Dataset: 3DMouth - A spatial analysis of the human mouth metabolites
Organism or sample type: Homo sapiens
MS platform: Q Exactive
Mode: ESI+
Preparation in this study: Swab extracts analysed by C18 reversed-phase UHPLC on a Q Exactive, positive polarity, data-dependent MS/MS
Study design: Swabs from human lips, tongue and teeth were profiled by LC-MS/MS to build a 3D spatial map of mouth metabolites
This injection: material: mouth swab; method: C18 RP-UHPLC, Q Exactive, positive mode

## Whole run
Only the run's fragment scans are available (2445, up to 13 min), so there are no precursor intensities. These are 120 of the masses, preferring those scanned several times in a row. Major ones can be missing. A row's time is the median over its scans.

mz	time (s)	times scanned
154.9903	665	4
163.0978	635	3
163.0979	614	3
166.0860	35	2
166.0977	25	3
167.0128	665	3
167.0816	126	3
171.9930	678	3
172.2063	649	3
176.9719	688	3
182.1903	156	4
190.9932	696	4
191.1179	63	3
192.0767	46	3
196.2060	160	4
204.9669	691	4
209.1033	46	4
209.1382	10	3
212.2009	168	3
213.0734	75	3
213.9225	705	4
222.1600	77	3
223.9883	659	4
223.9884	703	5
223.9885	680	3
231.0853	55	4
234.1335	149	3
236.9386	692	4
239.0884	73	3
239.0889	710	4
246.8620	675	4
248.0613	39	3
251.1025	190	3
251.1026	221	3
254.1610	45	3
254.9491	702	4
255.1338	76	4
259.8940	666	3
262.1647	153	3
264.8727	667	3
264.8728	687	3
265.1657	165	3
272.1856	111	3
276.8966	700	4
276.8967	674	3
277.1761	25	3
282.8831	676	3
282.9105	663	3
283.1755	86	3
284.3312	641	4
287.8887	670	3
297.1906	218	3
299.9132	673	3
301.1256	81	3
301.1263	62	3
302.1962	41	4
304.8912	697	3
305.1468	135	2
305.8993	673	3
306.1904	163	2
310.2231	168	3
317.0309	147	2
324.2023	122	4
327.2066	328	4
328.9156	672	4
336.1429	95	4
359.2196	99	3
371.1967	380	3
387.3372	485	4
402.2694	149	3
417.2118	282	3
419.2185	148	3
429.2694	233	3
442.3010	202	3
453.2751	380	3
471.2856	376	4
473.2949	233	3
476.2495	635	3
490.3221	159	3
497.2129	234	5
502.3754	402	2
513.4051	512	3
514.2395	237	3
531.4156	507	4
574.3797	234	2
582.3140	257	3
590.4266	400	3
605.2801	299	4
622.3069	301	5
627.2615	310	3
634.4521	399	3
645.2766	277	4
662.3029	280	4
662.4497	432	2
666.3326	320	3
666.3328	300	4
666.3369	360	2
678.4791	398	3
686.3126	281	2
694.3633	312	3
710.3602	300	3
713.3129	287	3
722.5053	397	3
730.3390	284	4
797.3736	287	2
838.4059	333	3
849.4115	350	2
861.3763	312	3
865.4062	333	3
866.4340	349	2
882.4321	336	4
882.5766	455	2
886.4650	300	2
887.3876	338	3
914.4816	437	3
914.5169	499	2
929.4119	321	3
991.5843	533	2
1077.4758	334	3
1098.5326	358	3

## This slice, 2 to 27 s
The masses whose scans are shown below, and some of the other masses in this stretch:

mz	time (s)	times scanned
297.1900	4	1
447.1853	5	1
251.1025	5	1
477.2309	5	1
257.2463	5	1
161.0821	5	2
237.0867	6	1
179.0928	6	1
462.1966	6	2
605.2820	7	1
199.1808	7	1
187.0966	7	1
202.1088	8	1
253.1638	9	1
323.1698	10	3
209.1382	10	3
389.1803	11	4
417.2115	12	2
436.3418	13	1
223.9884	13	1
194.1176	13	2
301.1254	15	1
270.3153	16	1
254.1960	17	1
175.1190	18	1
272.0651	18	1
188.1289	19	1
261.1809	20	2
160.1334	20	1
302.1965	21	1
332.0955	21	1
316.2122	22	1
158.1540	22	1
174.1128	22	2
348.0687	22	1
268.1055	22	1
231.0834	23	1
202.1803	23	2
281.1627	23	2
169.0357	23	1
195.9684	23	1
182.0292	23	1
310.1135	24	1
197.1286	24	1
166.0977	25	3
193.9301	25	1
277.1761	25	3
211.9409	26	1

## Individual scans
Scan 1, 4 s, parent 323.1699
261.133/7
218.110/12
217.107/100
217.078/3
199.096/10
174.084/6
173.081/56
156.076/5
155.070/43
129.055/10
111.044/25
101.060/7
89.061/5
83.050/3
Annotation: Ion formula C14H27O8+; adduct and structure open.
Annotated peaks:
- 261.133: C12H21O6+ loss of C2H6O2
- 217.107: C10H17O5+ loss of C4H10O3
- 129.055: C6H9O3+ loss of C8H18O5
- 111.044: C6H7O2+
- 101.060: C5H9O2+
- 89.061: C4H9O2+

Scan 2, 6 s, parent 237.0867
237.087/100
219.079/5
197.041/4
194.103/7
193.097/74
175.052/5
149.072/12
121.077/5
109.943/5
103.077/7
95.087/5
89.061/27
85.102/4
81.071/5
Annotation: Formula only (level 4): ion C11H13N2O4+; adduct uncertain.
Annotated peaks:
- 237.087: C11H13N2O4+ (precursor)
- 219.079: C11H11N2O3+ loss of H2O
- 193.097: C10H13N2O2+ loss of CO2
- 175.052: C9H7N2O2+ loss of C2H6O2
- 149.072: C8H9N2O+ loss of C3H4O3
- 121.077: C7H9N2+ loss of C4H4O4
- 95.087: C7H11+ loss of C4H2N2O4
- 89.061: C4H9O2+ loss of C7H4N2O2
- 81.071: C6H9+ loss of C5H4N2O4

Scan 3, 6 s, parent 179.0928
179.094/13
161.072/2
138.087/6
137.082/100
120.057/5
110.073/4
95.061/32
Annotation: Likely formula C8H10N4O ([M+H]+, ion C8H11N4O+).
Annotated peaks:
- 179.094: C8H11N4O+ (precursor)
- 137.082: C6H9N4+ loss of C2H2O
- 95.061: C5H7N2+ loss of C3H4N2O

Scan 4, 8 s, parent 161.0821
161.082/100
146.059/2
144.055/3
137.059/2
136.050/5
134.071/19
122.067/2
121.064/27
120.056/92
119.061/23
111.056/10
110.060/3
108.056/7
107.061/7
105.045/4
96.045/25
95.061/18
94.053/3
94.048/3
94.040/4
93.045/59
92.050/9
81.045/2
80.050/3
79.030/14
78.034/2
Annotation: Ion formula C8H9N4+; adduct and structure open.
Annotated peaks:
- 161.082: C8H9N4+ (precursor)
- 134.071: C7H8N3+ loss of HCN
- 120.056: C6H6N3+ loss of C2H3N
- 119.061: C7H7N2+ loss of CH2N2
- 108.056: C5H6N3+ loss of C3H3N
- 107.061: C6H7N2+ loss of C2H2N2
- 105.045: C6H5N2+ loss of C2H4N2
- 95.061: C5H7N2+ loss of C3H2N2
- 94.040: C4H4N3+ loss of C4H5N
- 93.045: C5H5N2+ loss of C3H4N2
- 92.050: C6H6N+ loss of C2H3N3
- 79.030: C4H3N2+ loss of C4H6N2

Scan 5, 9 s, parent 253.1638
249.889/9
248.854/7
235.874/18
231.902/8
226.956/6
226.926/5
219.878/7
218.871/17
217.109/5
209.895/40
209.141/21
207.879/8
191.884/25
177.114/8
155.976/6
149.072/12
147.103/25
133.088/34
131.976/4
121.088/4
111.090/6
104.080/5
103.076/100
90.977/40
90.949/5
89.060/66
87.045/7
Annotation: Likely formula C11H24O6 ([M+H]+, ion C11H25O6+). Likely class: Organooxygen compounds.
Annotated peaks:
- 177.114: C8H17O4+ loss of C3H8O2
- 147.103: C7H15O3+ loss of C4H10O3
- 103.076: C5H11O2+ loss of C6H14O4
- 89.060: C4H9O2+ loss of C7H16O4
- 87.045: C4H7O2+
Structure candidates for C11H24O6 [M+H]+, most likely first:
- 0.11 2,5,8,11,14-Pentaoxahexadecan-16-ol, COCCOCCOCCOCCOCCO
- 0.89 other

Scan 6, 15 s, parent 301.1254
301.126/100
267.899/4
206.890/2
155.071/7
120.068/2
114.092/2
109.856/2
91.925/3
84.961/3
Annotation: Ion formula probably C12H22NaO7+. A better scan would help confirm this.

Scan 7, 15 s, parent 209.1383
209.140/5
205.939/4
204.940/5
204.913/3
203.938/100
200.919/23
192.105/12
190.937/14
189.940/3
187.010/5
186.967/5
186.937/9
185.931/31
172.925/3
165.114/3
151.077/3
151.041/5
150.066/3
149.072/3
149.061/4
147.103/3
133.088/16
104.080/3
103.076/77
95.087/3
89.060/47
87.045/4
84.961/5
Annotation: Ion formula C9H21O5+; adduct and structure open. Much of the strong signal is not assigned to this ion.

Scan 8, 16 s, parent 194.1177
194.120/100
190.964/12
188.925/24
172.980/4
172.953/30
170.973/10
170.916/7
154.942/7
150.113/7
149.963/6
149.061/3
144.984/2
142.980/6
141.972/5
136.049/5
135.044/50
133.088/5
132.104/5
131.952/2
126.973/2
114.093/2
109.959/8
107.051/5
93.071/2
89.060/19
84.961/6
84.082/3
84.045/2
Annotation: Mass differences fit C3H9N to 135.044. By mass alone: 132.104 C6H14NO2+, 89.060 C4H9O2+, 84.082 C5H10N+. Often a marker: 89.060 (polyethylene glycol unit); isomers are possible.

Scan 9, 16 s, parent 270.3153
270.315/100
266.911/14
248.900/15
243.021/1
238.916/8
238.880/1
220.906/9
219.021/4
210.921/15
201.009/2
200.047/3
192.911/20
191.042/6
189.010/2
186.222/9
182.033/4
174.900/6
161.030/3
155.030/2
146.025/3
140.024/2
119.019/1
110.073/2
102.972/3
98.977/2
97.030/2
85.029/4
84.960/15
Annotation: Ion formula probably C18H40N+. A better scan would help confirm this.

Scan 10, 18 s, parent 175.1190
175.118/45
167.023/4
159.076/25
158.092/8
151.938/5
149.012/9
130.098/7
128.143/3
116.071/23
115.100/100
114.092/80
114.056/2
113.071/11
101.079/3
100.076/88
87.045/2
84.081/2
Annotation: Ion formula C6H15N4O2+; adduct and structure open.

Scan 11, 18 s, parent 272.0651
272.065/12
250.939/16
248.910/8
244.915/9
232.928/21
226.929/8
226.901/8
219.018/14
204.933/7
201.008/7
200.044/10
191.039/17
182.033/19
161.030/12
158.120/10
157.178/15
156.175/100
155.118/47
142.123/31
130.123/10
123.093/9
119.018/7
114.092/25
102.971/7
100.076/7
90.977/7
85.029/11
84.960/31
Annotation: Ion formula probably C11H11N3NaO4+. Another ion of the same compound would help confirm this. Much of the strong signal is not assigned to this ion.

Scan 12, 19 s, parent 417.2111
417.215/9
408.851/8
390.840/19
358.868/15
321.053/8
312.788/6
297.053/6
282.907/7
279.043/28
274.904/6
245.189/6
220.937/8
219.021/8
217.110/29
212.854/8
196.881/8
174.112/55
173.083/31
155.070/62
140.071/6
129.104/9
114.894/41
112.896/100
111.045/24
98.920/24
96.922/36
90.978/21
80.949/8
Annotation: Ion formula probably C20H33O9+. A better scan would help confirm this. Much of the strong signal is not assigned to this ion.

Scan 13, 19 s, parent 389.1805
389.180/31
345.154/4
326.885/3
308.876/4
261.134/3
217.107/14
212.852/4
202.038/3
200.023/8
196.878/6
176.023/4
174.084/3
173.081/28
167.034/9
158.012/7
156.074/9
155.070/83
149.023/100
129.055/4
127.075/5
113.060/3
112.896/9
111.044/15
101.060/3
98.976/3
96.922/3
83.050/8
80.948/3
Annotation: Tentatively 1,4,7,14,17-pentaoxacyclotricosane-8,13,18,23-tetrone, O=C1CCCCC(=O)OCCOC(=O)CCCCC(=O)OCCOCCO1 (C18H28O9, [M+H]+).
Annotated peaks:
- 389.180: C18H29O9+ (precursor)
- 217.107: C10H17O5+ loss of C8H12O4
- 167.034: C8H7O4+
- 149.023: C8H5O3+
- 129.055: C6H9O3+
- 127.075: C7H11O2+
- 111.044: C6H7O2+
- 83.050: C5H7O+
Structure candidates for C18H28O9 [M+H]+, most likely first:
- 0.63 1,4,7,14,17-pentaoxacyclotricosane-8,13,18,23-tetrone, O=C1CCCCC(=O)OCCOC(=O)CCCCC(=O)OCCOCCO1
- 0.37 other

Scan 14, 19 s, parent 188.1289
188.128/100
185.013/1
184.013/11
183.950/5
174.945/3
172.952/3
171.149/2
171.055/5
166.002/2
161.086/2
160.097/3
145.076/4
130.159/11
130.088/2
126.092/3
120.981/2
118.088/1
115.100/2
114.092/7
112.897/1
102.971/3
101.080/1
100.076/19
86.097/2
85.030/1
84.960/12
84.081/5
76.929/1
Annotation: Ion formula probably C9H18NO3+.

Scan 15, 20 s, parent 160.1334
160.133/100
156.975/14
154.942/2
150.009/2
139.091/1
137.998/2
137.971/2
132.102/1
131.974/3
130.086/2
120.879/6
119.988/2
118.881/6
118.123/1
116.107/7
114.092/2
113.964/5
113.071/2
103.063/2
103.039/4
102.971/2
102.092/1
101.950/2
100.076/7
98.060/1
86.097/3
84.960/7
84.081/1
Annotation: Ion formula C8H18NO2+; adduct and structure open.

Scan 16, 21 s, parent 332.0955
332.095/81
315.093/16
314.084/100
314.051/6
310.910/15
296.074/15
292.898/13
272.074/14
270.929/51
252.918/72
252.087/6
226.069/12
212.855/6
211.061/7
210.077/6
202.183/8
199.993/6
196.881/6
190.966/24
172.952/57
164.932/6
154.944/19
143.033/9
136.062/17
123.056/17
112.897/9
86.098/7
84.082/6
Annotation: Likely formula C11H19NO9 ([M+Na]+, ion C11H19NNaO9+).

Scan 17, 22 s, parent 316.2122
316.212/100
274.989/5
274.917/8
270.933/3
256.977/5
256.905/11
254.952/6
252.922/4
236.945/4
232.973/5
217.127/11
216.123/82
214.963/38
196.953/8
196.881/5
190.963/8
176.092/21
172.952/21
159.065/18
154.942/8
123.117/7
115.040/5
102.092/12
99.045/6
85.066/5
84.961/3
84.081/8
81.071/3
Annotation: Ion formula probably C16H30NO5+.
Annotated peaks:
- 316.212: C16H30NO5+ (precursor)
- 216.123: C10H18NO4+ loss of C6H12O
- 176.092: C7H14NO4+ loss of C9H16O
- 159.065: C7H11O4+ loss of C9H19NO
- 123.117: C9H15+ loss of C7H15NO5
- 115.040: C5H7O3+
- 102.092: C5H12NO+
- 99.045: C5H7O2+
- 85.066: C5H9O+
- 84.081: C5H10N+
- 81.071: C6H9+
Structure candidates for C16H29NO5 [M+H]+, most likely first:
- 0.20 C=C(CC(=O)OC)OOCCN1C(C)(C)CC(O)CC1(C)C
- 0.19 COC(=O)CCC(=O)OCCN1C(C)(C)CC(O)CC1(C)C
- 0.04 COC(=O)CCC(=O)OCCN1C(C)(C)CCC(O)C1(C)C
- 0.57 other

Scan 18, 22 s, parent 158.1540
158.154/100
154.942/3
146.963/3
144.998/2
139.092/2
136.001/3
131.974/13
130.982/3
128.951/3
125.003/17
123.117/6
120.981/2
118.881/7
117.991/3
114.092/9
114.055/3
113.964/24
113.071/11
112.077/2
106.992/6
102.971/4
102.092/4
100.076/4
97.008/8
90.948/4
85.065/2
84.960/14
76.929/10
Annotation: Ion formula probably C9H20NO+. A better scan would help confirm this.

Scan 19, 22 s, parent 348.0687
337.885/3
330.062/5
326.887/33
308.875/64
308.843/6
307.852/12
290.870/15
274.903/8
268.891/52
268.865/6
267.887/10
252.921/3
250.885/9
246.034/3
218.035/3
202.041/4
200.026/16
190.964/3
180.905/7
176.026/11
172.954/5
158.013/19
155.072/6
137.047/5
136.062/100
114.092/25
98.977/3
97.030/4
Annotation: Comes out with scan 16, and together they fit one molecule, C11H19NO9, as [M+Na]+ there and [M+K]+ here. From this scan alone: Ion formula probably C10H15N5O7P+. A better scan would help confirm this.

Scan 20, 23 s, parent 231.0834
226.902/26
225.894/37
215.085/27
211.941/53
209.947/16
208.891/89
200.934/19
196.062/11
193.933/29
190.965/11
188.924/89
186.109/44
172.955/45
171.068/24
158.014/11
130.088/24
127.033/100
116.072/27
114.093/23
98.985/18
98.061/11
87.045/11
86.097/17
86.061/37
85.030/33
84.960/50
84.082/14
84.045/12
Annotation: Ion formula probably C9H12N4NaO2+. This spectrum alone may not be enough to confirm it.

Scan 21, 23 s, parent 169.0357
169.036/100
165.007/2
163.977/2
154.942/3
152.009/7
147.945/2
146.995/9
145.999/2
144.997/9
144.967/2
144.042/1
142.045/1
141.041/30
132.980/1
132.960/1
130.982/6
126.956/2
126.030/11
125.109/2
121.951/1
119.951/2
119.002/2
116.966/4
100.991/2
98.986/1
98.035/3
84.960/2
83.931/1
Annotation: [M+H]+ of C5H4N4O3; a weak lead is Uric acid, O=c1[nH]c(=O)c2[nH]c(O)nc2[nH]1 or something close to it.
Annotated peaks:
- 169.036: C5H5N4O3+ (precursor)
- 141.041: C4H5N4O2+ loss of CO
- 126.030: C4H4N3O2+ loss of HNCO
- 98.035: C3H4N3O+ loss of C2HNO2
Structure candidates for C5H4N4O3 [M+H]+, most likely first:
- 0.47 Uric acid, O=c1[nH]c(=O)c2[nH]c(O)nc2[nH]1
- 0.03 2,4-dihydro-1H-pyrazolo[4,3-d]pyrimidine-3,5,7-trione, O=c1[nH]c(=O)c2[nH][nH]c(=O)c2[nH]1
- 0.50 other

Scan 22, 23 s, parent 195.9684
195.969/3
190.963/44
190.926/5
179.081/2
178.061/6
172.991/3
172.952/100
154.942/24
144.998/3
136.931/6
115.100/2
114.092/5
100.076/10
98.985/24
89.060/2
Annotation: Likely inorganic or metal-containing ion.

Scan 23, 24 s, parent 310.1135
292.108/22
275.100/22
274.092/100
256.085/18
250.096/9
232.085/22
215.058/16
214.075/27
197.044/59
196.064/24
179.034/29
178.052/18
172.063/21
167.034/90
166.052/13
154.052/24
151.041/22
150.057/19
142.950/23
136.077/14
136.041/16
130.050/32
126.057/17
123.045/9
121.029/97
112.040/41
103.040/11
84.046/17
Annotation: Comes out with scan 16, and the two masses fit one molecule, C11H19NO9, as [M+Na]+ there and [M+H]+ here. [M+H]+ of N-acetylneuraminate (C11H19NO9); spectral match. CC(O)=NC1C(O)CC(O)(C(=O)O)OC1C(O)C(O)CO The spectrum does not separate it from Aceneuramic acid (CC(=O)NC(C(O)CC(=O)C(=O)O)C(O)C(O)C(O)CO).
Annotated peaks:
- 274.092: C11H16NO7+ loss of 2 H2O
- 232.085: C9H14NO6+ loss of C2H6O3
- 215.058: C9H11O6+
- 197.044: C9H9O5+
- 179.034: C9H7O4+
- 178.052: C9H8NO3+
- 167.034: C8H7O4+
- 166.052: C8H8NO3+
- 154.052: C7H8NO3+
- 151.041: C8H7O3+
- 150.057: C8H8NO2+
- 136.041: C7H6NO2+
- 130.050: C5H8NO3+ loss of C6H12O6
- 126.057: C6H8NO2+ loss of C5H12O7
- 123.045: C7H7O2+
- 121.029: C7H5O2+
- 112.040: C5H6NO2+ loss of C6H14O7
- 103.040: C4H7O3+
- 84.046: C4H6NO+

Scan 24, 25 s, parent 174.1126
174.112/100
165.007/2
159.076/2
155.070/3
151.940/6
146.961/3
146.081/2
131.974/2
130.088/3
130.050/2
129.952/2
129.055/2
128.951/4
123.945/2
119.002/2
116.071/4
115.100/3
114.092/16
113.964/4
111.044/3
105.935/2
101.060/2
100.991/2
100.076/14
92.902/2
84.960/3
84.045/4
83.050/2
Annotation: Likely formula C8H15NO3 ([M+H]+, ion C8H16NO3+).
Annotated peaks:
- 174.112: C8H16NO3+ (precursor)
- 146.081: C6H12NO3+ loss of C2H4
- 130.088: C6H12NO2+ loss of C2H4O
- 130.050: C5H8NO3+ loss of C3H8
- 129.055: C6H9O3+ loss of C2H7N
- 116.071: C5H10NO2+ loss of C3H6O
- 114.092: C6H12NO+ loss of C2H4O2
- 111.044: C6H7O2+
- 101.060: C5H9O2+ loss of C3H7NO
- 100.076: C5H10NO+ loss of C3H6O2
- 84.045: C4H6NO+ loss of C4H10O2
- 83.050: C5H7O+ loss of C3H9NO2

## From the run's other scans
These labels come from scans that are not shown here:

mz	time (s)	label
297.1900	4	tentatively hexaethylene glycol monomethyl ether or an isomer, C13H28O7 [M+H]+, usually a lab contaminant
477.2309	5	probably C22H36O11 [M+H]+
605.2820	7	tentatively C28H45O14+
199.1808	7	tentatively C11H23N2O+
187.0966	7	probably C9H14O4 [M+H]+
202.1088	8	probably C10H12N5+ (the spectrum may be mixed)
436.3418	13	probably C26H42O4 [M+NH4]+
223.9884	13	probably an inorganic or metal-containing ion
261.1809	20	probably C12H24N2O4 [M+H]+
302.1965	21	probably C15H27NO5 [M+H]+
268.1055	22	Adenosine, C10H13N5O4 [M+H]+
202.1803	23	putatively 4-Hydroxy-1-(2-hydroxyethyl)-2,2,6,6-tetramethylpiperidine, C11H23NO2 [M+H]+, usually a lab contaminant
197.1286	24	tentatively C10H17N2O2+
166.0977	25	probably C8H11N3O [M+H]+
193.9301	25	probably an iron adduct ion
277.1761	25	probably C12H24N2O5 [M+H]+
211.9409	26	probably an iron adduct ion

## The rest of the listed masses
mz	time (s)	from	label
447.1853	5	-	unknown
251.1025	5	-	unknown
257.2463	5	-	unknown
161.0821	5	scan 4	C8H9N4+
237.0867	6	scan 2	C11H13N2O4+
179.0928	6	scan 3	probably C8H10N4O [M+H]+
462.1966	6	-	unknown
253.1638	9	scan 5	probably C11H24O6 [M+H]+
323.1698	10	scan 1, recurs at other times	C14H27O8+ (perhaps background, or a peak's tail)
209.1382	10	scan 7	probably C9H21O5+ (the spectrum may be mixed)
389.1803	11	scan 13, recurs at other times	tentatively 1,4,7,14,17-pentaoxacyclotricosane-8,13,18,23-tetrone, C18H28O9 [M+H]+, usually a lab contaminant (perhaps background, or a peak's tail)
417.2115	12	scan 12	tentatively C20H33O9+ (the spectrum may be mixed)
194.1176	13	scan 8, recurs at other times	unknown (perhaps background, or a peak's tail)
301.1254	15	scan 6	tentatively C12H22NaO7+
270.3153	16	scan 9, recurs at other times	tentatively C18H40N+ (perhaps background, or a peak's tail)
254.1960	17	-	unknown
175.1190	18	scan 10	probably C6H15N4O2+
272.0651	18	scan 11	tentatively C11H11N3NaO4+ (the spectrum may be mixed)
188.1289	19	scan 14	tentatively C9H18NO3+
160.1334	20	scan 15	probably C8H18NO2+
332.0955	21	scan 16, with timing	probably [M+Na]+ of the molecule that gives 310.1135 (putatively N-acetylneuraminate or an isomer)
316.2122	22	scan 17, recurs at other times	tentatively C16H30NO5+ (perhaps background, or a peak's tail)
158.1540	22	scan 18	tentatively C9H20NO+
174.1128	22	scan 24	probably C8H15NO3 [M+H]+
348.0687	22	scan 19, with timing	tentatively C10H15N5O7P+, though it may just be [M+K]+ of the molecule that gives 310.1135 (putatively N-acetylneuraminate or an isomer)
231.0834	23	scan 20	tentatively C9H12N4NaO2+
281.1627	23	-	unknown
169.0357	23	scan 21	tentatively Uric acid or an isomer, C5H4N4O3 [M+H]+
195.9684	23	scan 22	probably an inorganic or metal-containing ion
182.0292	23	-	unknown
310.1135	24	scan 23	putatively N-acetylneuraminate or an isomer, C11H19NO9 [M+H]+

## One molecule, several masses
- At 24 s, 2 masses probably come from one molecule, putatively N-acetylneuraminate or an isomer (C11H19NO9): 310.1135 [M+H]+ and 332.0955 [M+Na]+.